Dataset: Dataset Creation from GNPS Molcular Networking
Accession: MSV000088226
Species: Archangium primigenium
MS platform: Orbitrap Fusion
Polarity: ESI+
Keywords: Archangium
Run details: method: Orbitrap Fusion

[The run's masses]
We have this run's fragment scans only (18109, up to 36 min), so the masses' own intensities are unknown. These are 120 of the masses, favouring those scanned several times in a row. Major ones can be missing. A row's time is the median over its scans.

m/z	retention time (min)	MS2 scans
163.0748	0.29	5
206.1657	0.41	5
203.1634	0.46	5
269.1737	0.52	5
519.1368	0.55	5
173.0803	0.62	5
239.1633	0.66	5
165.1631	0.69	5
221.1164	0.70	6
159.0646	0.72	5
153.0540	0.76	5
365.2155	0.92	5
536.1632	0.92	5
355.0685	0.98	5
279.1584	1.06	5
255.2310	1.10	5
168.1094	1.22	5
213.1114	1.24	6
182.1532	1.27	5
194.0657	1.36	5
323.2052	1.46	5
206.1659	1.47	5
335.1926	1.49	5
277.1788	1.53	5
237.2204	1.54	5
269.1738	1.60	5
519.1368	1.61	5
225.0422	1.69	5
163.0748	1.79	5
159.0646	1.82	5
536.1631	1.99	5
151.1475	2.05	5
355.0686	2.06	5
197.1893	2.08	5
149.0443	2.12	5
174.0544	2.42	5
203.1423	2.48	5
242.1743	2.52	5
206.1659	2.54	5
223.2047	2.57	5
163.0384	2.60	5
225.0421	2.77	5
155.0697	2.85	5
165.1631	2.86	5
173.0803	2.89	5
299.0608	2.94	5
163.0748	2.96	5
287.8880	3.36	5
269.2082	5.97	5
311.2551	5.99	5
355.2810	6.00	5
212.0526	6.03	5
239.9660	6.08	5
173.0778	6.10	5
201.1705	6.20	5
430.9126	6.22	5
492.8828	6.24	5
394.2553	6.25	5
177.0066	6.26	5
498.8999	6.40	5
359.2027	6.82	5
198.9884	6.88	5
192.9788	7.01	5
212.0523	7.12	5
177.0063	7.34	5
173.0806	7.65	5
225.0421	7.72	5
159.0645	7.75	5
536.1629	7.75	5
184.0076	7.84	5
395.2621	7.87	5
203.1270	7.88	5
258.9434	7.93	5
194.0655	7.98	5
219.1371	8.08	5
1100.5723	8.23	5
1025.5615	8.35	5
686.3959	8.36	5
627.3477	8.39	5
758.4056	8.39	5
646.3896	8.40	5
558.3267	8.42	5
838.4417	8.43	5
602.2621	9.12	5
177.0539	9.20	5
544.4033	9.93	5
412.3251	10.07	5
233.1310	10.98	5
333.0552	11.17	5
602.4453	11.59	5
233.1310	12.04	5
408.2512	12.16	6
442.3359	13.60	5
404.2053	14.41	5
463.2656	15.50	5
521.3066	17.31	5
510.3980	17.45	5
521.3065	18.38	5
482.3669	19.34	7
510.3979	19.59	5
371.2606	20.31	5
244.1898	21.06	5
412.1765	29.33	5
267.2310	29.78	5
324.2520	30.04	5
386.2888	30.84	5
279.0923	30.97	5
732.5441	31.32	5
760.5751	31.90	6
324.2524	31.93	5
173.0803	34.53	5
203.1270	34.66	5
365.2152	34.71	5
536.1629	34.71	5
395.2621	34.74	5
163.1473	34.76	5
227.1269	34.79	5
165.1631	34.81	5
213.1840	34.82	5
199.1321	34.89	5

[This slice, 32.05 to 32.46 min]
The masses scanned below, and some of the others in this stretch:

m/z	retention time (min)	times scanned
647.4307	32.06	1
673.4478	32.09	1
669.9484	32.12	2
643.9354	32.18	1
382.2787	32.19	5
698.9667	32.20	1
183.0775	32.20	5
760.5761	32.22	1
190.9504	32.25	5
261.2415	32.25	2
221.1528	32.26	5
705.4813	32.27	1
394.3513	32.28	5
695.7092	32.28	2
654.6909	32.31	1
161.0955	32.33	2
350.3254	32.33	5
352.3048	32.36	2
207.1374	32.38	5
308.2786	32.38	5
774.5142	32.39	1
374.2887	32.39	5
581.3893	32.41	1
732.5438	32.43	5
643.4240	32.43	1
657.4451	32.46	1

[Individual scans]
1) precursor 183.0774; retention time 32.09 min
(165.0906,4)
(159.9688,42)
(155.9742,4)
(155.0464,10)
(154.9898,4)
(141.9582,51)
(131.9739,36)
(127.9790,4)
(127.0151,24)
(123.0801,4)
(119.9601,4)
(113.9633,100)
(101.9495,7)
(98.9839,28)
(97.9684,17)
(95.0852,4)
Ion formula probably C6H16O4P+. Some main peaks are unassigned, so the spectrum may be mixed.

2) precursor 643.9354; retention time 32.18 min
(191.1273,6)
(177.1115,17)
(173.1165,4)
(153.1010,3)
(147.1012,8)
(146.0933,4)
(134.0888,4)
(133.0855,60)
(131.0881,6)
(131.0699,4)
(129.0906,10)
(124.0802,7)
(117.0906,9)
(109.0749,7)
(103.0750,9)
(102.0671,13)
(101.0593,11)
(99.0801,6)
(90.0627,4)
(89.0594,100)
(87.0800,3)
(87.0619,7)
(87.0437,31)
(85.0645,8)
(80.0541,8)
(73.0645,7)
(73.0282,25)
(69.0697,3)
Fragments with one fitting formula: 147.1012 C7H15O3+, 129.0906 C7H13O2+, 117.0906 C6H13O2+, 103.0750 C5H11O2+, 101.0593 C5H9O2+, 99.0801 C6H11O+, 89.0594 C4H9O2+, 87.0437 C4H7O2+, 85.0645 C5H9O+, 73.0645 C4H9O+, 73.0282 C3H5O2+. Formula: undetermined. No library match.

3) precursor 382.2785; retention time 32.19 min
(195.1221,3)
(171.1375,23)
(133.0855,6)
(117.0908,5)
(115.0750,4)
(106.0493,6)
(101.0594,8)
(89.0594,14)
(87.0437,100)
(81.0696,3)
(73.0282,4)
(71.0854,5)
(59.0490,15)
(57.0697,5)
C18H40NO7+; most likely C18H36O7 as [M+NH4]+. No structure assigned.
Peak formulas, by exact mass:
  171.1375 C10H19O2+
  117.0908 C6H13O2+
  101.0594 C5H9O2+
  89.0594 C4H9O2+
  87.0437 C4H7O2+
  71.0854 C5H11+
  59.0490 C3H7O+
  57.0697 C4H9+

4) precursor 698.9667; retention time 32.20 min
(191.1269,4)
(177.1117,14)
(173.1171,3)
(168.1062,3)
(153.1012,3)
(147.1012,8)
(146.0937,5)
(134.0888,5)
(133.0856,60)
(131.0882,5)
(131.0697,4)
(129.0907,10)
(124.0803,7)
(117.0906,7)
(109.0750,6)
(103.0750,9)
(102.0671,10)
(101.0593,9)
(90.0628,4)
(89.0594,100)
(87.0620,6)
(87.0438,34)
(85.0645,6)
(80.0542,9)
Fragments with one fitting formula: 147.1012 C7H15O3+, 129.0907 C7H13O2+, 117.0906 C6H13O2+, 103.0750 C5H11O2+, 101.0593 C5H9O2+, 89.0594 C4H9O2+, 87.0438 C4H7O2+, 85.0645 C5H9O+. Formula: undetermined. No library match.

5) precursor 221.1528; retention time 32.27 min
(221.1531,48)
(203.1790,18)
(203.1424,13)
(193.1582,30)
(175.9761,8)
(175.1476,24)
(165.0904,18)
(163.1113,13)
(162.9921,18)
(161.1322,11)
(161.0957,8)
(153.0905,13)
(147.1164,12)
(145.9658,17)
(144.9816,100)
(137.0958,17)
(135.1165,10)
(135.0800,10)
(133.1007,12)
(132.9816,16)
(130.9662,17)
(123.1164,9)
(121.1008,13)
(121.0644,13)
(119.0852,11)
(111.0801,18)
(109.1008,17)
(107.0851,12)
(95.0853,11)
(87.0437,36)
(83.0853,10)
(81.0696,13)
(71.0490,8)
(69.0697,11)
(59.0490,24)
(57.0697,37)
C14H21O2+; most likely C14H20O2 as [M+H]+. No structure assigned.
Peak formulas, by exact mass:
  221.1531 precursor
  203.1424 C14H19O+ loss of H2O
  193.1582 C13H21O+ loss of CO
  175.1476 C13H19+ loss of CH2O2
  165.0904 C10H13O2+ loss of C4H8
  163.1113 C11H15O+ loss of C3H6O
  161.1322 C12H17+ loss of C2H4O2
  161.0957 C11H13O+ loss of C3H8O
  153.0905 C9H13O2+ loss of C5H8
  147.1164 C11H15+ loss of C3H6O2
  137.0958 C9H13O+ loss of C5H8O
  135.1165 C10H15+ loss of C4H6O2
  135.0800 C9H11O+ loss of C5H10O
  123.1164 C9H15+ loss of C5H6O2
  121.1008 C9H13+
  121.0644 C8H9O+
  119.0852 C9H11+
  111.0801 C7H11O+
  109.1008 C8H13+
  107.0851 C8H11+
  95.0853 C7H11+
  87.0437 C4H7O2+
  83.0853 C6H11+
  81.0696 C6H9+
  71.0490 C4H7O+
  69.0697 C5H9+
  59.0490 C3H7O+
  57.0697 C4H9+

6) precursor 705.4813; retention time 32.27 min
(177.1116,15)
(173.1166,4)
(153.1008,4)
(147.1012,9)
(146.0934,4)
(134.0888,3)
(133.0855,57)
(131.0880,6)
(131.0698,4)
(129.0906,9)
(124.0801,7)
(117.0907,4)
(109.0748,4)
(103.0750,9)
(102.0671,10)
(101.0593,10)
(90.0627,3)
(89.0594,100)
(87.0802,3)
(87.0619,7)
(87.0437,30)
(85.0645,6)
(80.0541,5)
Fragments with one fitting formula: 147.1012 C7H15O3+, 129.0906 C7H13O2+, 103.0750 C5H11O2+, 101.0593 C5H9O2+, 89.0594 C4H9O2+, 87.0437 C4H7O2+, 85.0645 C5H9O+. Formula: undetermined. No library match.

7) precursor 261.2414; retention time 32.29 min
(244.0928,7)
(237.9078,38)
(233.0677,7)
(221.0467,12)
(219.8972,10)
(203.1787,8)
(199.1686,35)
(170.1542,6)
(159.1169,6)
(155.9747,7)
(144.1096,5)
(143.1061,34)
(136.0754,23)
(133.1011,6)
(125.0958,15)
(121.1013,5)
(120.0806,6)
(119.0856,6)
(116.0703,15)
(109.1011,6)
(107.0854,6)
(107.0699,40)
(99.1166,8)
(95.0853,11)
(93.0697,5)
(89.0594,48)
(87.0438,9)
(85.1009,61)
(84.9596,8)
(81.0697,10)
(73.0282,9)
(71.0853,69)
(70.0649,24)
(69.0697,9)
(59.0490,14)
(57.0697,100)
Fragments with one fitting formula: 107.0699 C4H11O3+, 99.1166 C7H15+, 89.0594 C4H9O2+, 85.1009 C6H13+, 71.0853 C5H11+, 59.0490 C3H7O+, 57.0697 C4H9+. Formula: undetermined. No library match.

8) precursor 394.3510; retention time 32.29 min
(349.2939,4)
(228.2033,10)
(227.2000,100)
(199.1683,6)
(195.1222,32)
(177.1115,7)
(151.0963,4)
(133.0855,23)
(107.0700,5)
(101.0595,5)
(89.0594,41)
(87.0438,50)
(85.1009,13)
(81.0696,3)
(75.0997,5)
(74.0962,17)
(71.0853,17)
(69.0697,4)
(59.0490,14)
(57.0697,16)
Ion formula probably C21H48NO5+.
Peak formulas, by exact mass:
  349.2939 C19H41O5+ loss of C2H7N
  199.1683 C12H23O2+
  195.1222 C8H19O5+
  151.0963 C6H15O4+
  107.0700 C4H11O3+
  101.0595 C5H9O2+
  87.0438 C4H7O2+
  85.1009 C6H13+
  71.0853 C5H11+
  59.0490 C3H7O+
  57.0697 C4H9+

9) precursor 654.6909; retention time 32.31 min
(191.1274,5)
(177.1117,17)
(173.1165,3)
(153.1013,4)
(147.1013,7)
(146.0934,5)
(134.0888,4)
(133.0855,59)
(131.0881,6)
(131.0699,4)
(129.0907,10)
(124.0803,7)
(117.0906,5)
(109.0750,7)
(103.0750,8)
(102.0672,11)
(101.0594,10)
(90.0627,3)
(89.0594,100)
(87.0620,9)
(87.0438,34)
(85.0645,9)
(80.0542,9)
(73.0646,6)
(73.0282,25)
Fragments with one fitting formula: 147.1013 C7H15O3+, 129.0907 C7H13O2+, 103.0750 C5H11O2+, 101.0594 C5H9O2+, 89.0594 C4H9O2+, 87.0438 C4H7O2+, 85.0645 C5H9O+, 73.0646 C4H9O+, 73.0282 C3H5O2+. Formula: undetermined. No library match.

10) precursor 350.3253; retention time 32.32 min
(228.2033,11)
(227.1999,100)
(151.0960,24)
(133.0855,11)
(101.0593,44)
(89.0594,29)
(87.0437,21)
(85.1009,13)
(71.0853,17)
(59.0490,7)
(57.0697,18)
C19H44NO4+; most likely C19H40O4 as [M+NH4]+. No structure assigned. Likely class: Organooxygen compounds.
Candidates for C19H40O4 [M+NH4]+, with the chance of each:
  2-[2-(2-tridecoxyethoxy)ethoxy]ethanol, CCCCCCCCCCCCCOCCOCCOCCO, p=0.45
  2-[2-[2-(11-methyldodecoxy)ethoxy]ethoxy]ethanol, CC(C)CCCCCCCCCCOCCOCCOCCO, p=0.05
  none of these, p=0.50
Peak formulas, by exact mass:
  151.0960 C6H15O4+
  101.0593 C5H9O2+
  87.0437 C4H7O2+
  85.1009 C6H13+
  71.0853 C5H11+
  59.0490 C3H7O+
  57.0697 C4H9+

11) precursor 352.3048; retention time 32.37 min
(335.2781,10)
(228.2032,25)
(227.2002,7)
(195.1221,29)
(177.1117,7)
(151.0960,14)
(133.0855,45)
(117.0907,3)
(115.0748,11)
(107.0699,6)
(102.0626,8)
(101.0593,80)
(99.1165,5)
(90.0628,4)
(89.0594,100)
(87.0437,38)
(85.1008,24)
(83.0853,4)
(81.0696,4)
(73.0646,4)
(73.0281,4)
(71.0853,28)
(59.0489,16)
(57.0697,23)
Tentatively 2-[2-[2-(2-decoxyethoxy)ethoxy]ethoxy]ethanol, CCCCCCCCCCOCCOCCOCCOCCO or a related isomer (C18H38O5, [M+NH4]+).
Peak formulas, by exact mass:
  335.2781 C18H39O5+ loss of NH3
  195.1221 C8H19O5+
  151.0960 C6H15O4+
  115.0748 C6H11O2+
  107.0699 C4H11O3+
  101.0593 C5H9O2+
  99.1165 C7H15+
  87.0437 C4H7O2+
  85.1008 C6H13+
  71.0853 C5H11+
  59.0489 C3H7O+
  57.0697 C4H9+

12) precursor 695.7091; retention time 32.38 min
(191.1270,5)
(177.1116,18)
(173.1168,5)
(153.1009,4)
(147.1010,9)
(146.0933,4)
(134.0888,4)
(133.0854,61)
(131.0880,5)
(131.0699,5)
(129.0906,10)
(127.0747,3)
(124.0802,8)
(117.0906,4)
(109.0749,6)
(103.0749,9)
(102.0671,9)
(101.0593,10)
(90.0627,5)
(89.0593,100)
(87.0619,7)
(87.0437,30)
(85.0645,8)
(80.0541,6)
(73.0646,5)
Fragments with one fitting formula: 173.1168 C9H17O3+, 147.1010 C7H15O3+, 129.0906 C7H13O2+, 103.0749 C5H11O2+, 101.0593 C5H9O2+, 89.0593 C4H9O2+, 87.0437 C4H7O2+, 85.0645 C5H9O+, 73.0646 C4H9O+. Formula: undetermined. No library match.

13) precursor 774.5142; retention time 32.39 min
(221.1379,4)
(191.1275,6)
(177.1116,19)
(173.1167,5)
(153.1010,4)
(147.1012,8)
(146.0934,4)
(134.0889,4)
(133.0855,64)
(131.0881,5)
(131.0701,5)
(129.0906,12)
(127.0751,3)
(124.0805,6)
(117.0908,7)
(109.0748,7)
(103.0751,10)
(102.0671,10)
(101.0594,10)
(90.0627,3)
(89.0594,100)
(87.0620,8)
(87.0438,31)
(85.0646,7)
Fragments with one fitting formula: 147.1012 C7H15O3+, 129.0906 C7H13O2+, 117.0908 C6H13O2+, 103.0751 C5H11O2+, 101.0594 C5H9O2+, 89.0594 C4H9O2+, 87.0438 C4H7O2+, 85.0646 C5H9O+. Formula: undetermined. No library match.

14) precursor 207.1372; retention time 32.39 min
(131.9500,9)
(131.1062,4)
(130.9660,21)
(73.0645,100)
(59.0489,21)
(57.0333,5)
Ion formula probably C13H19O2+.
Peak formulas, by exact mass:
  131.1062 C7H15O2+ loss of C6H4
  73.0645 C4H9O+
  59.0489 C3H7O+
  57.0333 C3H5O+

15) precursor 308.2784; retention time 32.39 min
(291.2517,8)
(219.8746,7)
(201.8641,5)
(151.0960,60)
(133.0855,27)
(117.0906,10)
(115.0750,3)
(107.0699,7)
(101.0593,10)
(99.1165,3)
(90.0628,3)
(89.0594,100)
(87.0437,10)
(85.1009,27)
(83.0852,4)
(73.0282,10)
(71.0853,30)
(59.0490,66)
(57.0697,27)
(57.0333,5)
Tentatively 2-[2-(2-decoxyethoxy)ethoxy]ethanol, CCCCCCCCCCOCCOCCOCCO or a related isomer (C16H34O4, [M+NH4]+).
Candidates for C16H34O4 [M+NH4]+, with the chance of each:
  2-[2-(2-decoxyethoxy)ethoxy]ethanol, CCCCCCCCCCOCCOCCOCCO, p=0.14
  none of these, p=0.86
Peak formulas, by exact mass:
  291.2517 C16H35O4+ loss of NH3
  151.0960 C6H15O4+
  117.0906 C6H13O2+
  107.0699 C4H11O3+
  101.0593 C5H9O2+
  87.0437 C4H7O2+
  85.1009 C6H13+
  73.0282 C3H5O2+
  71.0853 C5H11+
  59.0490 C3H7O+
  57.0697 C4H9+
  57.0333 C3H5O+

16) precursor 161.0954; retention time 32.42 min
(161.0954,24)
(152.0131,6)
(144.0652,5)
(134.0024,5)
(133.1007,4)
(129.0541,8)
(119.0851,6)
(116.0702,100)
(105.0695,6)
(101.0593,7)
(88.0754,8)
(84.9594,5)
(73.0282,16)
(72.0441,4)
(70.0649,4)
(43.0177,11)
Composition C11H13O+; not identified further. This ion alone may not settle the call. Some main peaks are unassigned, so the spectrum may be mixed.

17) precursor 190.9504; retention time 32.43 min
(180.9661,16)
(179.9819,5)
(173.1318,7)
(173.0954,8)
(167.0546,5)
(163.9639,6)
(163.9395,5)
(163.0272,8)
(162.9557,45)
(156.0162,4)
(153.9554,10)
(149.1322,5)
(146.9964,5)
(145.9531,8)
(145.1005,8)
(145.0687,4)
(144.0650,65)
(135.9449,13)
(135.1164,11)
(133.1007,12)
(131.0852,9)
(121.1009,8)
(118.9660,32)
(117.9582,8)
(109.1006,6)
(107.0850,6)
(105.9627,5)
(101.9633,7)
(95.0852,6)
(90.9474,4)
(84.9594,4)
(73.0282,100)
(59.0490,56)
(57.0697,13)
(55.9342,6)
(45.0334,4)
Losses from the precursor: CO to 162.9557. Formula: undetermined. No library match.

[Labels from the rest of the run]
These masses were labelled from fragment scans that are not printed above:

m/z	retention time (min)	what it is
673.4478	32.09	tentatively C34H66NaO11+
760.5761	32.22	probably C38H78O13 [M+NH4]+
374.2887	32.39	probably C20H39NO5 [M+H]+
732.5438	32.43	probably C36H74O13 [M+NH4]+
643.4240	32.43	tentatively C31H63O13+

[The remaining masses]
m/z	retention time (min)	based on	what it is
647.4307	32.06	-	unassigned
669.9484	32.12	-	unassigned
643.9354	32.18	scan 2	unassigned
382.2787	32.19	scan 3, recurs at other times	probably C18H36O7 [M+NH4]+ (perhaps background, or a peak's tail)
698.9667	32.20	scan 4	unassigned
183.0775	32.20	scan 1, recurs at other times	tentatively C6H16O4P+ (the spectrum may be mixed) (perhaps background, or a peak's tail)
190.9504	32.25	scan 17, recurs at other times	unassigned (perhaps background, or a peak's tail)
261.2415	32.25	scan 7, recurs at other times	unassigned (perhaps background, or a peak's tail)
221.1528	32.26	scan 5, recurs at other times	probably C14H20O2 [M+H]+ (perhaps background, or a peak's tail)
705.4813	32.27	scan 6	unassigned
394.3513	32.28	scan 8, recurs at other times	tentatively C21H48NO5+ (perhaps background, or a peak's tail)
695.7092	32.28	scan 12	unassigned
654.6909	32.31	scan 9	unassigned
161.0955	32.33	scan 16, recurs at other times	probably C11H13O+ (the spectrum may be mixed) (perhaps background, or a peak's tail)
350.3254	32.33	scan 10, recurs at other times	probably C19H40O4 [M+NH4]+ (perhaps background, or a peak's tail)
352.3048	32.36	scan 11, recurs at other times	tentatively 2-[2-[2-(2-decoxyethoxy)ethoxy]ethoxy]ethanol or an isomer, C18H38O5 [M+NH4]+, usually a lab contaminant (perhaps background, or a peak's tail)
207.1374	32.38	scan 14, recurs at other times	tentatively C13H19O2+ (perhaps background, or a peak's tail)
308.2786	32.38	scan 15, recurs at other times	tentatively 2-[2-(2-decoxyethoxy)ethoxy]ethanol or an isomer, C16H34O4 [M+NH4]+, usually a lab contaminant (perhaps background, or a peak's tail)
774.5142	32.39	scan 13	unassigned
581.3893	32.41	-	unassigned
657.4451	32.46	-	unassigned